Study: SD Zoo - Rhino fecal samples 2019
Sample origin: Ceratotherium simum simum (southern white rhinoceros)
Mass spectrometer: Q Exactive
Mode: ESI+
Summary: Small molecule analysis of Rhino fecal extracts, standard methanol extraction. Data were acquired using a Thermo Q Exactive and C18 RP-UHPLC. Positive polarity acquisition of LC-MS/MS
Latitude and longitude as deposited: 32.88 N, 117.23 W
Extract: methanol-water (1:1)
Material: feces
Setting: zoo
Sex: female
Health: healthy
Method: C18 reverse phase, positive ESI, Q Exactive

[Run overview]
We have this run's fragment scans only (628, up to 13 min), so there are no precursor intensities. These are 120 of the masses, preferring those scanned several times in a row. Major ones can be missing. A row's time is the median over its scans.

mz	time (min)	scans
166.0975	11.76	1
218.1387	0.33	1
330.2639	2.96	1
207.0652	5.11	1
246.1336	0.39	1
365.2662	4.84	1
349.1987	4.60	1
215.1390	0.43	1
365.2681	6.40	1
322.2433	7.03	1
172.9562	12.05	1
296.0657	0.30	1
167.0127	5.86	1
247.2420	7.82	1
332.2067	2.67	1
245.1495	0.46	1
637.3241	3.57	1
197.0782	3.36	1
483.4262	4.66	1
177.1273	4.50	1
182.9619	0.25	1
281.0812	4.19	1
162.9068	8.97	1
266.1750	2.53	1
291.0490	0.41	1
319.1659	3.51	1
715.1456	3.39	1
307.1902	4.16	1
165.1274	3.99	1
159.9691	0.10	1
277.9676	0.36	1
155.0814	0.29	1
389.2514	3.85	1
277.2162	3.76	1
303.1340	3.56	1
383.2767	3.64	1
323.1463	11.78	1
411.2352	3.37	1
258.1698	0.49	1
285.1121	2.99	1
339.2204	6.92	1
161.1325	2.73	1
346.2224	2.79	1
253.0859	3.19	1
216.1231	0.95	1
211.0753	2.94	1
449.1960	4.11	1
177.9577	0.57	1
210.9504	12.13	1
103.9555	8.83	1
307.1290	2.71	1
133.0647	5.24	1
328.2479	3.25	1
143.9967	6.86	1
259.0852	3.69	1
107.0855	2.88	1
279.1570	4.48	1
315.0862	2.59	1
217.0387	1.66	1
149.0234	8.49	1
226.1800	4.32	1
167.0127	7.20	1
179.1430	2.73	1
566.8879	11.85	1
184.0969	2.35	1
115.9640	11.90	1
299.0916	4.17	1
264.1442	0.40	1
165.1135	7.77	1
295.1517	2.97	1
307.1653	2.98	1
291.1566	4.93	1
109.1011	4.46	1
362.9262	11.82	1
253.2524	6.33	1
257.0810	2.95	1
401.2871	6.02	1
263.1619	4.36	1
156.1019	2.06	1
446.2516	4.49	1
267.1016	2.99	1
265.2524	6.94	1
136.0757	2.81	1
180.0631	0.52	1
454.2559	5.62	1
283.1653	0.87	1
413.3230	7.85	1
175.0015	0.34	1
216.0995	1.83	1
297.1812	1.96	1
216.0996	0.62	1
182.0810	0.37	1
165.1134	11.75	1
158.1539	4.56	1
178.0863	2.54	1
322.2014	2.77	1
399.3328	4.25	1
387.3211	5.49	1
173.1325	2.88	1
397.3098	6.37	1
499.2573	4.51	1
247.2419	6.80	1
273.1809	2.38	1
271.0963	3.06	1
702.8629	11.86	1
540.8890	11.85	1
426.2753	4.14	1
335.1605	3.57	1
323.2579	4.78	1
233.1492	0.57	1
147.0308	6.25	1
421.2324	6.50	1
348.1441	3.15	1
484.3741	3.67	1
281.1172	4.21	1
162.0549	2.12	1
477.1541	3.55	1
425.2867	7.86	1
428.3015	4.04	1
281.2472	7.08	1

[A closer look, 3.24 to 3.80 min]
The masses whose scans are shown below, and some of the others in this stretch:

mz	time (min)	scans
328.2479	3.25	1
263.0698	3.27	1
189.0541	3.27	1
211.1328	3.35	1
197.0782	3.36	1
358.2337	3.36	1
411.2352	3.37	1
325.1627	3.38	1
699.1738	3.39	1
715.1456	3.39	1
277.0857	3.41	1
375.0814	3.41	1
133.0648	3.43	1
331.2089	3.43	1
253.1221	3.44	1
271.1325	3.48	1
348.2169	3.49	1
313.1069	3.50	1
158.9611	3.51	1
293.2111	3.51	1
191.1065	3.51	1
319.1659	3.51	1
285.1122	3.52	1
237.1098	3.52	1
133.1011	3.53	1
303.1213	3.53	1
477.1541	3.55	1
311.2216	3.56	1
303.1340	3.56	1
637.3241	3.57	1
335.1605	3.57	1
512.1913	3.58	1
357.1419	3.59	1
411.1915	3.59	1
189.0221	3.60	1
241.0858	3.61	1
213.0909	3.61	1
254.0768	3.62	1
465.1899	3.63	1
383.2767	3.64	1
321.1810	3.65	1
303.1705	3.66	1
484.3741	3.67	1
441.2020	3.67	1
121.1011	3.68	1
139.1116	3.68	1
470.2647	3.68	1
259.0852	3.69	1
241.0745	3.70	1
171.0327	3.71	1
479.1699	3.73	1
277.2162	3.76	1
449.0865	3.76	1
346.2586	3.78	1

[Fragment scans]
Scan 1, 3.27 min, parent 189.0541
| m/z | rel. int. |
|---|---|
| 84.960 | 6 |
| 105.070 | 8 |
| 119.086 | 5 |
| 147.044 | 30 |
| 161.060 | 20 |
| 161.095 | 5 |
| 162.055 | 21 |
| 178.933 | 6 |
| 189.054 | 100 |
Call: Ion formula C11H9O3+; adduct and structure open. Confidence 0.99.
Assigned peaks: 189.054 C11H9O3+ (precursor); 161.060 C10H9O2+; 147.044 C9H7O2+; 105.070 C8H9+

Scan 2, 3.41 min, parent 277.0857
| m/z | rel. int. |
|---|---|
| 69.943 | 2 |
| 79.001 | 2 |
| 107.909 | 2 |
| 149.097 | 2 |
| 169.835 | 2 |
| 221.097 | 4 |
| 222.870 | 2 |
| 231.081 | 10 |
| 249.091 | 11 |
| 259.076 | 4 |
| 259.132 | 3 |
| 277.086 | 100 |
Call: Ion formula C18H13O3+; adduct and structure open. Confidence 0.99.
Assigned peaks: 277.086 C18H13O3+ (precursor); 259.076 C18H11O2+; 249.091 C17H13O2+; 231.081 C17H11O+; 221.097 C16H13O+
Chance of each structure: Tanshinone I, Cc1coc2c1C(=O)C(=O)c1c-2ccc2c(C)cccc12 as [M+H]+: 0.15; 3,6-diphenylbenzene-1,2,4,5-tetrol, Oc1c(O)c(-c2ccccc2)c(O)c(O)c1-c1ccccc1 as [M+H-H2O]+: 0.03; something else: 0.82

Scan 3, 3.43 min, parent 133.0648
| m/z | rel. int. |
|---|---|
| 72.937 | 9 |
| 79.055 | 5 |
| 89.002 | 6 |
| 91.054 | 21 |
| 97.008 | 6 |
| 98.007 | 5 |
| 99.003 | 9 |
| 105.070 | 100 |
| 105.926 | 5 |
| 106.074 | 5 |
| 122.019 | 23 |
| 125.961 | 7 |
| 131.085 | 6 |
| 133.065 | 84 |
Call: Ion formula C9H9O+; adduct and structure open. Confidence 1.00.
Assigned peaks: 133.065 C9H9O+ (precursor); 105.070 C8H9+; 91.054 C7H7+; 79.055 C6H7+

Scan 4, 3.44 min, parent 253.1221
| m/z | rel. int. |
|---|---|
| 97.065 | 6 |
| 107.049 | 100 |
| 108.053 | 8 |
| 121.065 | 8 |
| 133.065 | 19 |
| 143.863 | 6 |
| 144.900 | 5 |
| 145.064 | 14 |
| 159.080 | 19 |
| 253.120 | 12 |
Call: Ion formula C17H17O2+; adduct and structure open. Confidence 1.00.
Assigned peaks: 253.120 C17H17O2+ (precursor); 159.080 C11H11O+; 145.064 C10H9O+; 133.065 C9H9O+; 121.065 C8H9O+; 107.049 C7H7O+; 97.065 C6H9O+

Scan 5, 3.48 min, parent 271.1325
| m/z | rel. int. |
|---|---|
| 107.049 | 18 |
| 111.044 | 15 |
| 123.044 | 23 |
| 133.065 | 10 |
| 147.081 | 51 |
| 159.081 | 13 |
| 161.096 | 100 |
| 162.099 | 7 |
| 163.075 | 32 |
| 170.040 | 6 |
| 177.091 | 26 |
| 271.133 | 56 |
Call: Ion formula C17H19O3+; adduct and structure open. Confidence 1.00.
Assigned peaks: 271.133 C17H19O3+ (precursor); 177.091 C11H13O2+; 163.075 C10H11O2+; 161.096 C11H13O+; 159.081 C11H11O+; 147.081 C10H11O+; 133.065 C9H9O+; 123.044 C7H7O2+; 111.044 C6H7O2+; 107.049 C7H7O+

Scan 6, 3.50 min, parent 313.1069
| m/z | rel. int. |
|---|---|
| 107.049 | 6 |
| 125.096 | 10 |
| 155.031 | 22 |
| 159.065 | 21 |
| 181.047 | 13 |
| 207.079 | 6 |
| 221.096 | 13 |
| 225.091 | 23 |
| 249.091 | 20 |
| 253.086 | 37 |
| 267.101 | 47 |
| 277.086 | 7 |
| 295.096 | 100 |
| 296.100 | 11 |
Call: Likely formula C18H16O5 ([M+H]+, ion C18H17O5+). Confidence 0.87.
Assigned peaks: 295.096 C18H15O4+; 277.086 C18H13O3+; 267.101 C17H15O3+; 253.086 C16H13O3+; 249.091 C17H13O2+; 225.091 C15H13O2+; 221.096 C16H13O+; 159.065 C7H11O4+; 107.049 C7H7O+

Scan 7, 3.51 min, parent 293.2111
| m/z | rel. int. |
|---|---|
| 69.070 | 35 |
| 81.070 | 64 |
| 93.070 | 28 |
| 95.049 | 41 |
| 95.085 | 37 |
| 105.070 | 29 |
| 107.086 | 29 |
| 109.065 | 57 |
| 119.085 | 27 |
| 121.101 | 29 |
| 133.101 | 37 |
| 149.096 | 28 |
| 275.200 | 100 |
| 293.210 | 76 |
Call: Ion formula C18H29O3+; adduct and structure open. Confidence 1.00. Class: Fatty Acyls.
Assigned peaks: 293.210 C18H29O3+ (precursor); 275.200 C18H27O2+; 149.096 C10H13O+; 133.101 C10H13+; 121.101 C9H13+; 119.085 C9H11+; 109.065 C7H9O+; 107.086 C8H11+; 105.070 C8H9+; 95.085 C7H11+; 95.049 C6H7O+; 93.070 C7H9+; 81.070 C6H9+; 69.070 C5H9+

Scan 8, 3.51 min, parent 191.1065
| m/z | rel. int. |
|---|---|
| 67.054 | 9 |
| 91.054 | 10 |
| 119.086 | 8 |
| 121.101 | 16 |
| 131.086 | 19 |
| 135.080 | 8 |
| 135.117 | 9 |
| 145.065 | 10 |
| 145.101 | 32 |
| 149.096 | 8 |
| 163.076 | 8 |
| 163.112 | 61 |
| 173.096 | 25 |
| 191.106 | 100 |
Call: Ion formula C12H15O2+; adduct and structure open. Confidence 1.00.
Assigned peaks: 191.106 C12H15O2+ (precursor); 173.096 C12H13O+; 163.112 C11H15O+; 163.076 C10H11O2+; 149.096 C10H13O+; 145.101 C11H13+; 145.065 C10H9O+; 135.117 C10H15+; 135.080 C9H11O+; 131.086 C10H11+; 121.101 C9H13+; 119.086 C9H11+; 91.054 C7H7+; 67.054 C5H7+

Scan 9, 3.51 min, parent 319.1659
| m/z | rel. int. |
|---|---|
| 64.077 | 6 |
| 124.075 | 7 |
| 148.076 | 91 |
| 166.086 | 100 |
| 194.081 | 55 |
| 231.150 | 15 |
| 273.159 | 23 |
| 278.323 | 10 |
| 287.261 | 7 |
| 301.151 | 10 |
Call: Likely formula C17H22N2O4 ([M+H]+, ion C17H23N2O4+). Confidence 0.95.
Assigned peaks: 273.159 C16H21N2O2+; 231.150 C14H19N2O+; 194.081 C10H12NO3+; 166.086 C9H12NO2+; 148.076 C9H10NO+; 124.075 C7H10NO+

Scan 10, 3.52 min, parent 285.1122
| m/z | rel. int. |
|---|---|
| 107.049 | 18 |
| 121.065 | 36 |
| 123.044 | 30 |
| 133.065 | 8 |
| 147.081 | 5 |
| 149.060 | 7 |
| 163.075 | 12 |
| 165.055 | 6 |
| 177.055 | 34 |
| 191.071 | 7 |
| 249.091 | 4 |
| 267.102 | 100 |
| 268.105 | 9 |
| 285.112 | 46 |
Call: Likely formula C17H16O4 ([M+H]+, ion C17H17O4+). Confidence 0.90.
Assigned peaks: 285.112 C17H17O4+ (precursor); 267.102 C17H15O3+; 249.091 C17H13O2+; 191.071 C11H11O3+; 177.055 C10H9O3+; 165.055 C9H9O3+; 163.075 C10H11O2+; 149.060 C9H9O2+; 147.081 C10H11O+; 133.065 C9H9O+; 123.044 C7H7O2+; 121.065 C8H9O+; 107.049 C7H7O+

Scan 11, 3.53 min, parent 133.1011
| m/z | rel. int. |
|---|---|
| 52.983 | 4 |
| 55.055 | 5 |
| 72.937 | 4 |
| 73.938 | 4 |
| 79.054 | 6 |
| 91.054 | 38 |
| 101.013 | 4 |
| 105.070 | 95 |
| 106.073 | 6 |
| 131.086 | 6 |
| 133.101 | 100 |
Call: Ion formula C10H13+; adduct and structure open. Confidence 1.00.
Assigned peaks: 133.101 C10H13+ (precursor); 105.070 C8H9+; 91.054 C7H7+; 79.054 C6H7+; 55.055 C4H7+

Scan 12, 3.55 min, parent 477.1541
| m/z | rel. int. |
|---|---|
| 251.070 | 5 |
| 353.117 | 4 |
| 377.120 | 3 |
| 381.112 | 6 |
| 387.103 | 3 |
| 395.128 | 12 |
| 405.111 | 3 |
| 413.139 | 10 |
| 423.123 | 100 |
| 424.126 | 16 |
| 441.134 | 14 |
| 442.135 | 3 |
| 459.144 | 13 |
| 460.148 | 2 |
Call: Likely formula C27H24O8 ([M+H]+, ion C27H25O8+). Confidence 0.90.
Assigned peaks: 459.144 C27H23O7+; 441.134 C27H21O6+; 423.123 C27H19O5+; 413.139 C26H21O5+; 395.128 C26H19O4+; 381.112 C25H17O4+; 251.070 C16H11O3+

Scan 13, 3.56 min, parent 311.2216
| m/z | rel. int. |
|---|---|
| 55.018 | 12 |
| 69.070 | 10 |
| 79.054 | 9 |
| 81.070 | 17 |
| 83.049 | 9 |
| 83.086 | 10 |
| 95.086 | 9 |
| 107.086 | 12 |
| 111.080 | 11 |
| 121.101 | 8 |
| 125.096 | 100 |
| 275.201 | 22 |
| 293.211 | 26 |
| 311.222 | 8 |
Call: Ion formula C18H31O4+; adduct and structure open. Confidence 1.00. Class: Fatty Acyls.
Assigned peaks: 311.222 C18H31O4+ (precursor); 293.211 C18H29O3+; 275.201 C18H27O2+; 125.096 C8H13O+; 121.101 C9H13+; 111.080 C7H11O+; 107.086 C8H11+; 95.086 C7H11+; 83.086 C6H11+; 83.049 C5H7O+; 81.070 C6H9+; 79.054 C6H7+; 69.070 C5H9+; 55.018 C3H3O+

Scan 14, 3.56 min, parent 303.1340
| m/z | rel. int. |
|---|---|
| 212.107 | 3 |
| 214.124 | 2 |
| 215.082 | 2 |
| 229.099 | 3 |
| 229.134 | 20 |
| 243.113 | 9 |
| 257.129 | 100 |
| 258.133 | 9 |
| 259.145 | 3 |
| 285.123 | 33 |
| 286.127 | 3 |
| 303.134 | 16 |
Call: Ion formula C16H19N2O4+; adduct and structure open. Confidence 1.00.
Assigned peaks: 303.134 C16H19N2O4+ (precursor); 285.123 C16H17N2O3+; 257.129 C15H17N2O2+; 243.113 C14H15N2O2+; 229.134 C14H17N2O+

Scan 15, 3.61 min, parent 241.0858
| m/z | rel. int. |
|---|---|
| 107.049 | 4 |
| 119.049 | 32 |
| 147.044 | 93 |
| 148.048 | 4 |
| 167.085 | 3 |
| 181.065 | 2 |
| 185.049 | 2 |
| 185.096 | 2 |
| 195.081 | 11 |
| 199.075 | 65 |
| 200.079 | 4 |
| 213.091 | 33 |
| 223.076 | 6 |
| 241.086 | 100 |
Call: Likely formula C15H12O3 ([M+H]+, ion C15H13O3+). Confidence 0.79.
Assigned peaks: 241.086 C15H13O3+ (precursor); 223.076 C15H11O2+; 213.091 C14H13O2+; 199.075 C13H11O2+; 195.081 C14H11O+; 147.044 C9H7O2+; 119.049 C8H7O+
Chance of each structure for C15H12O3 [M+H]+: 2,3-bis(4-hydroxyphenyl)prop-2-enal, O=CC(=Cc1ccc(O)cc1)c1ccc(O)cc1: 0.06; 3,3-bis(4-hydroxyphenyl)prop-2-enal, O=CC=C(c1ccc(O)cc1)c1ccc(O)cc1: 0.03; 3-(4-hydroxyphenyl)-1H-isochromen-7-ol, Oc1ccc(C2=Cc3ccc(O)cc3CO2)cc1: 0.03; something else: 0.88

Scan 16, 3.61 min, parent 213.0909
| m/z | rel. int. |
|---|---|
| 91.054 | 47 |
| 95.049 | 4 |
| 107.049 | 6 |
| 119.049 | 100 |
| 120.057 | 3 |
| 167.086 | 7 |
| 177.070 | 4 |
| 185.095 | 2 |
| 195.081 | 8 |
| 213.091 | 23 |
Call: Ion formula C14H13O2+; adduct and structure open. Confidence 1.00. Class: Stilbenes.
Assigned peaks: 213.091 C14H13O2+ (precursor); 195.081 C14H11O+; 177.070 C14H9+; 167.086 C13H11+; 119.049 C8H7O+; 107.049 C7H7O+; 91.054 C7H7+

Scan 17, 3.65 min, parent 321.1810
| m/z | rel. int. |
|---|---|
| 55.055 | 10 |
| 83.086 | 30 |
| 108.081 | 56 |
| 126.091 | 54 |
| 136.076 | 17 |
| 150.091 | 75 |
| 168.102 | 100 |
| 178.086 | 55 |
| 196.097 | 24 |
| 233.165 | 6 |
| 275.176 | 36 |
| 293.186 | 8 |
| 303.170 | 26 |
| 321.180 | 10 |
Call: Likely formula C17H24N2O4 ([M+H]+, ion C17H25N2O4+). Confidence 0.92.
Assigned peaks: 321.180 C17H25N2O4+ (precursor); 303.170 C17H23N2O3+; 293.186 C16H25N2O3+; 275.176 C16H23N2O2+; 233.165 C14H21N2O+; 196.097 C10H14NO3+; 178.086 C10H12NO2+; 168.102 C9H14NO2+; 150.091 C9H12NO+; 136.076 C8H10NO+; 126.091 C7H12NO+; 108.081 C7H10N+; 83.086 C6H11+; 55.055 C4H7+

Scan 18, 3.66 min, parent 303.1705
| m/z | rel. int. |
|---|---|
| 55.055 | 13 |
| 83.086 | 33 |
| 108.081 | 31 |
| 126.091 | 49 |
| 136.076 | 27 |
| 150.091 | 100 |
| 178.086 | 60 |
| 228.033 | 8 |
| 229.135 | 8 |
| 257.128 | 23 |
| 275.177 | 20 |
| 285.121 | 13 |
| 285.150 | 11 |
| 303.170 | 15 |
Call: Appears at about the same time as scan 17, and together they fit one molecule, C17H24N2O4, as [M+H]+ there and [M+H-H2O]+ here. The ion is then C17H23N2O3+.
Assigned peaks: 303.170 C17H23N2O3+ (precursor); 257.128 C15H17N2O2+; 178.086 C10H12NO2+; 150.091 C9H12NO+; 136.076 C8H10NO+; 126.091 C7H12NO+; 108.081 C7H10N+; 83.086 C6H11+; 55.055 C4H7+

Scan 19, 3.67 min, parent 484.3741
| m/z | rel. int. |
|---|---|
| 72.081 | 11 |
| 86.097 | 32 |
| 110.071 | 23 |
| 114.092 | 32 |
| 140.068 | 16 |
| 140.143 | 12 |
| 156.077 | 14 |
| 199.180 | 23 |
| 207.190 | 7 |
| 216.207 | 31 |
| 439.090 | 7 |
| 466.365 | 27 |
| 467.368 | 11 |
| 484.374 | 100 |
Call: Tentative composition C26H50N3O5+. Confidence 0.51.
Assigned peaks: 484.374 C26H50N3O5+ (precursor); 466.365 C26H48N3O4+; 216.207 C11H26N3O+; 199.180 C11H23N2O+; 156.077 C6H10N3O2+; 140.143 C9H18N+; 114.092 C6H12NO+; 110.071 C5H8N3+; 86.097 C5H12N+; 72.081 C4H10N+

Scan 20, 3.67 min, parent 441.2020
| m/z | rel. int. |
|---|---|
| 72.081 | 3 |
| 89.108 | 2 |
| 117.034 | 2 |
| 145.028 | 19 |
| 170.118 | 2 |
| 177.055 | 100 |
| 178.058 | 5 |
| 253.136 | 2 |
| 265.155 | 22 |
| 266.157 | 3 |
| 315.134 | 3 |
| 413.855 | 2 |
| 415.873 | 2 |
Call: C24H28N2O6, [M+H]+: Diferuloyl putrescine or an isomer (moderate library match). COc1cc(C=CC(=O)NCCCCNC(=O)C=Cc2ccc(O)c(OC)c2)ccc1O. Compound class: Phenols.
Assigned peaks: 265.155 C14H21N2O3+; 177.055 C10H9O3+; 145.028 C9H5O2+; 117.034 C8H5O+

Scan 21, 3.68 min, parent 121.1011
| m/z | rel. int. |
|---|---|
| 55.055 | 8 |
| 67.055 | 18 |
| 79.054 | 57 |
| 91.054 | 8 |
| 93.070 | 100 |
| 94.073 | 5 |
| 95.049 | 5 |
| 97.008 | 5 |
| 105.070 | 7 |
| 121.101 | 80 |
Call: Ion formula C9H13+; adduct and structure open. May be an in-source fragment. Confidence 1.00.
Assigned peaks: 121.101 C9H13+ (precursor); 105.070 C8H9+; 93.070 C7H9+; 91.054 C7H7+; 79.054 C6H7+; 67.055 C5H7+; 55.055 C4H7+

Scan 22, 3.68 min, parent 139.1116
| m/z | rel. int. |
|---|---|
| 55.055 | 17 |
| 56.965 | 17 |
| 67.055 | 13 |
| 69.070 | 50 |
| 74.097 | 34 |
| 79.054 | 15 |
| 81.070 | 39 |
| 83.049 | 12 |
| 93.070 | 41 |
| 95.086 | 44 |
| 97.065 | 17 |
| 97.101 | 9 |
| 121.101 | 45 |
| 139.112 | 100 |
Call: Ion formula C9H15O+; adduct and structure open. Confidence 1.00.
Assigned peaks: 139.112 C9H15O+ (precursor); 121.101 C9H13+; 97.101 C7H13+; 97.065 C6H9O+; 95.086 C7H11+; 93.070 C7H9+; 83.049 C5H7O+; 81.070 C6H9+; 79.054 C6H7+; 69.070 C5H9+; 67.055 C5H7+; 55.055 C4H7+

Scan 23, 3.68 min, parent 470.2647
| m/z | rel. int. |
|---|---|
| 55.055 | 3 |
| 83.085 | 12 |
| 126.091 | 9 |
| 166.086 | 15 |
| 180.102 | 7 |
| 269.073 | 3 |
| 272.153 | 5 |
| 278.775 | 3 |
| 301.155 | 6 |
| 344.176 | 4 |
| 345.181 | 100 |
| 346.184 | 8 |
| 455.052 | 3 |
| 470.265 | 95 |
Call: Ion formula C26H36N3O5+; adduct and structure open. May be an in-source fragment. Confidence 0.93.
Assigned peaks: 470.265 C26H36N3O5+ (precursor); 345.181 C19H25N2O4+; 301.155 C17H21N2O3+; 180.102 C10H14NO2+; 166.086 C9H12NO2+; 126.091 C7H12NO+; 83.085 C6H11+

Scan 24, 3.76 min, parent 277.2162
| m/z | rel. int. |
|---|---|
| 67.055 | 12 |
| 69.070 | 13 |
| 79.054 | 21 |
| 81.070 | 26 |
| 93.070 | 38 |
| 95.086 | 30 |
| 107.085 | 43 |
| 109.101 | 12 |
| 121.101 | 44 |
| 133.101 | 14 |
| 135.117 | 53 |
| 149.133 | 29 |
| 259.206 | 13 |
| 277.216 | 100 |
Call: Ion formula C18H29O2+; adduct and structure open. Confidence 1.00. Class: Fatty Acyls.
Assigned peaks: 277.216 C18H29O2+ (precursor); 259.206 C18H27O+; 149.133 C11H17+; 135.117 C10H15+; 133.101 C10H13+; 121.101 C9H13+; 109.101 C8H13+; 107.085 C8H11+; 95.086 C7H11+; 93.070 C7H9+; 81.070 C6H9+; 79.054 C6H7+; 69.070 C5H9+; 67.055 C5H7+

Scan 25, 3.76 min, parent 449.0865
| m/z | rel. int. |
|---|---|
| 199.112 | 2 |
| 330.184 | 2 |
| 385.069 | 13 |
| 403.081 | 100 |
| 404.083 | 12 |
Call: Likely formula C24H16O9 ([M+H]+, ion C24H17O9+). Confidence 0.97.
Assigned peaks: 403.081 C23H15O7+
Chance of each structure for C24H16O9 [M+H]+: CC(C(=O)O)c1c(O)cc2c(c1C(=O)O)C1(OC(=O)c3ccccc31)c1ccc(O)cc1O2: 0.04; 11-O-Demethyl-6-deoxypradinone I, Cc1cc2c(c(O)c1C(=O)O)-c1c(cc3c(c1O)C(=O)c1cc(O)cc(O)c1C3=O)CC2O: 0.04; CC(C(=O)O)c1ccc2c(c1C(=O)O)C(=O)OC21c2ccc(O)cc2Oc2cc(O)ccc21: 0.04; something else: 0.88

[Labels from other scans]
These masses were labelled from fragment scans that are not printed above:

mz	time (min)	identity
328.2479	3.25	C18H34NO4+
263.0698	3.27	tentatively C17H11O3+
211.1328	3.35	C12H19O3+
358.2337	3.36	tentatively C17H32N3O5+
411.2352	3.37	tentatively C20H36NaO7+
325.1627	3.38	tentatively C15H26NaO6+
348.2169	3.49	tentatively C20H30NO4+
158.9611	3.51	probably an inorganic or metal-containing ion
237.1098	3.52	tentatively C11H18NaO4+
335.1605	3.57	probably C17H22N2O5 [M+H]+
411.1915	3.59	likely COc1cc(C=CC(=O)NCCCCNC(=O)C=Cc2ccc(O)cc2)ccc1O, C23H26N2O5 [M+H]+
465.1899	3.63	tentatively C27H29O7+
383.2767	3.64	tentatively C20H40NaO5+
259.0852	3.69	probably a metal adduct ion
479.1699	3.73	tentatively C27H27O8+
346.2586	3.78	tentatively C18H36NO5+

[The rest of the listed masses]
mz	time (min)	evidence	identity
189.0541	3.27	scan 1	C11H9O3+
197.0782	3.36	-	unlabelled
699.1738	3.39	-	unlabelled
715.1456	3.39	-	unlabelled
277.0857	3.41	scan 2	C18H13O3+
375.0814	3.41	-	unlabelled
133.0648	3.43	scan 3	C9H9O+
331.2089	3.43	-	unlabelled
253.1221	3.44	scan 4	C17H17O2+
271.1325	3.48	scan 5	C17H19O3+
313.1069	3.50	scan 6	probably C18H16O5 [M+H]+
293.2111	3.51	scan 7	C18H29O3+
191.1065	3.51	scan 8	C12H15O2+
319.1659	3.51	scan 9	probably C17H22N2O4 [M+H]+
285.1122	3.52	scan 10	probably C17H16O4 [M+H]+
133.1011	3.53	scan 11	C10H13+
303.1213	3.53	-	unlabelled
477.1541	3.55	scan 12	probably C27H24O8 [M+H]+
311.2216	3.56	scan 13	C18H31O4+
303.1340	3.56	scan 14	C16H19N2O4+
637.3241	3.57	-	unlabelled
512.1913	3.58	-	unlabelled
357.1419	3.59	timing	probably [M+Na]+ of the molecule that gives 335.1605 (C17H22N2O5)
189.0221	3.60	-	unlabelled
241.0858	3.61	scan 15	probably C15H12O3 [M+H]+
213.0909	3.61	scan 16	C14H13O2+
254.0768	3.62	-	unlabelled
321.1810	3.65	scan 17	probably C17H24N2O4 [M+H]+
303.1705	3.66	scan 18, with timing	probably [M+H-H2O]+ of the molecule that gives 321.1810 (C17H24N2O4)
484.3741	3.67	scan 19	tentatively C26H50N3O5+
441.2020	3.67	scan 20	tentatively Diferuloyl putrescine or an isomer, C24H28N2O6 [M+H]+
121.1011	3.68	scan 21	C9H13+
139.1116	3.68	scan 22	C9H15O+
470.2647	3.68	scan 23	probably C26H36N3O5+
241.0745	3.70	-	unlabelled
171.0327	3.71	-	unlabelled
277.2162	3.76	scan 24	C18H29O2+
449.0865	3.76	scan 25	probably C24H16O9 [M+H]+

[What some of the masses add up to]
- At 3.57 min, 2 masses probably come from one molecule, C17H22N2O5: 335.1605 [M+H]+ and 357.1419 [M+Na]+.
- At 3.65 min, 2 masses probably come from one molecule, C17H24N2O4: 321.1810 [M+H]+ and 303.1705 [M+H-H2O]+.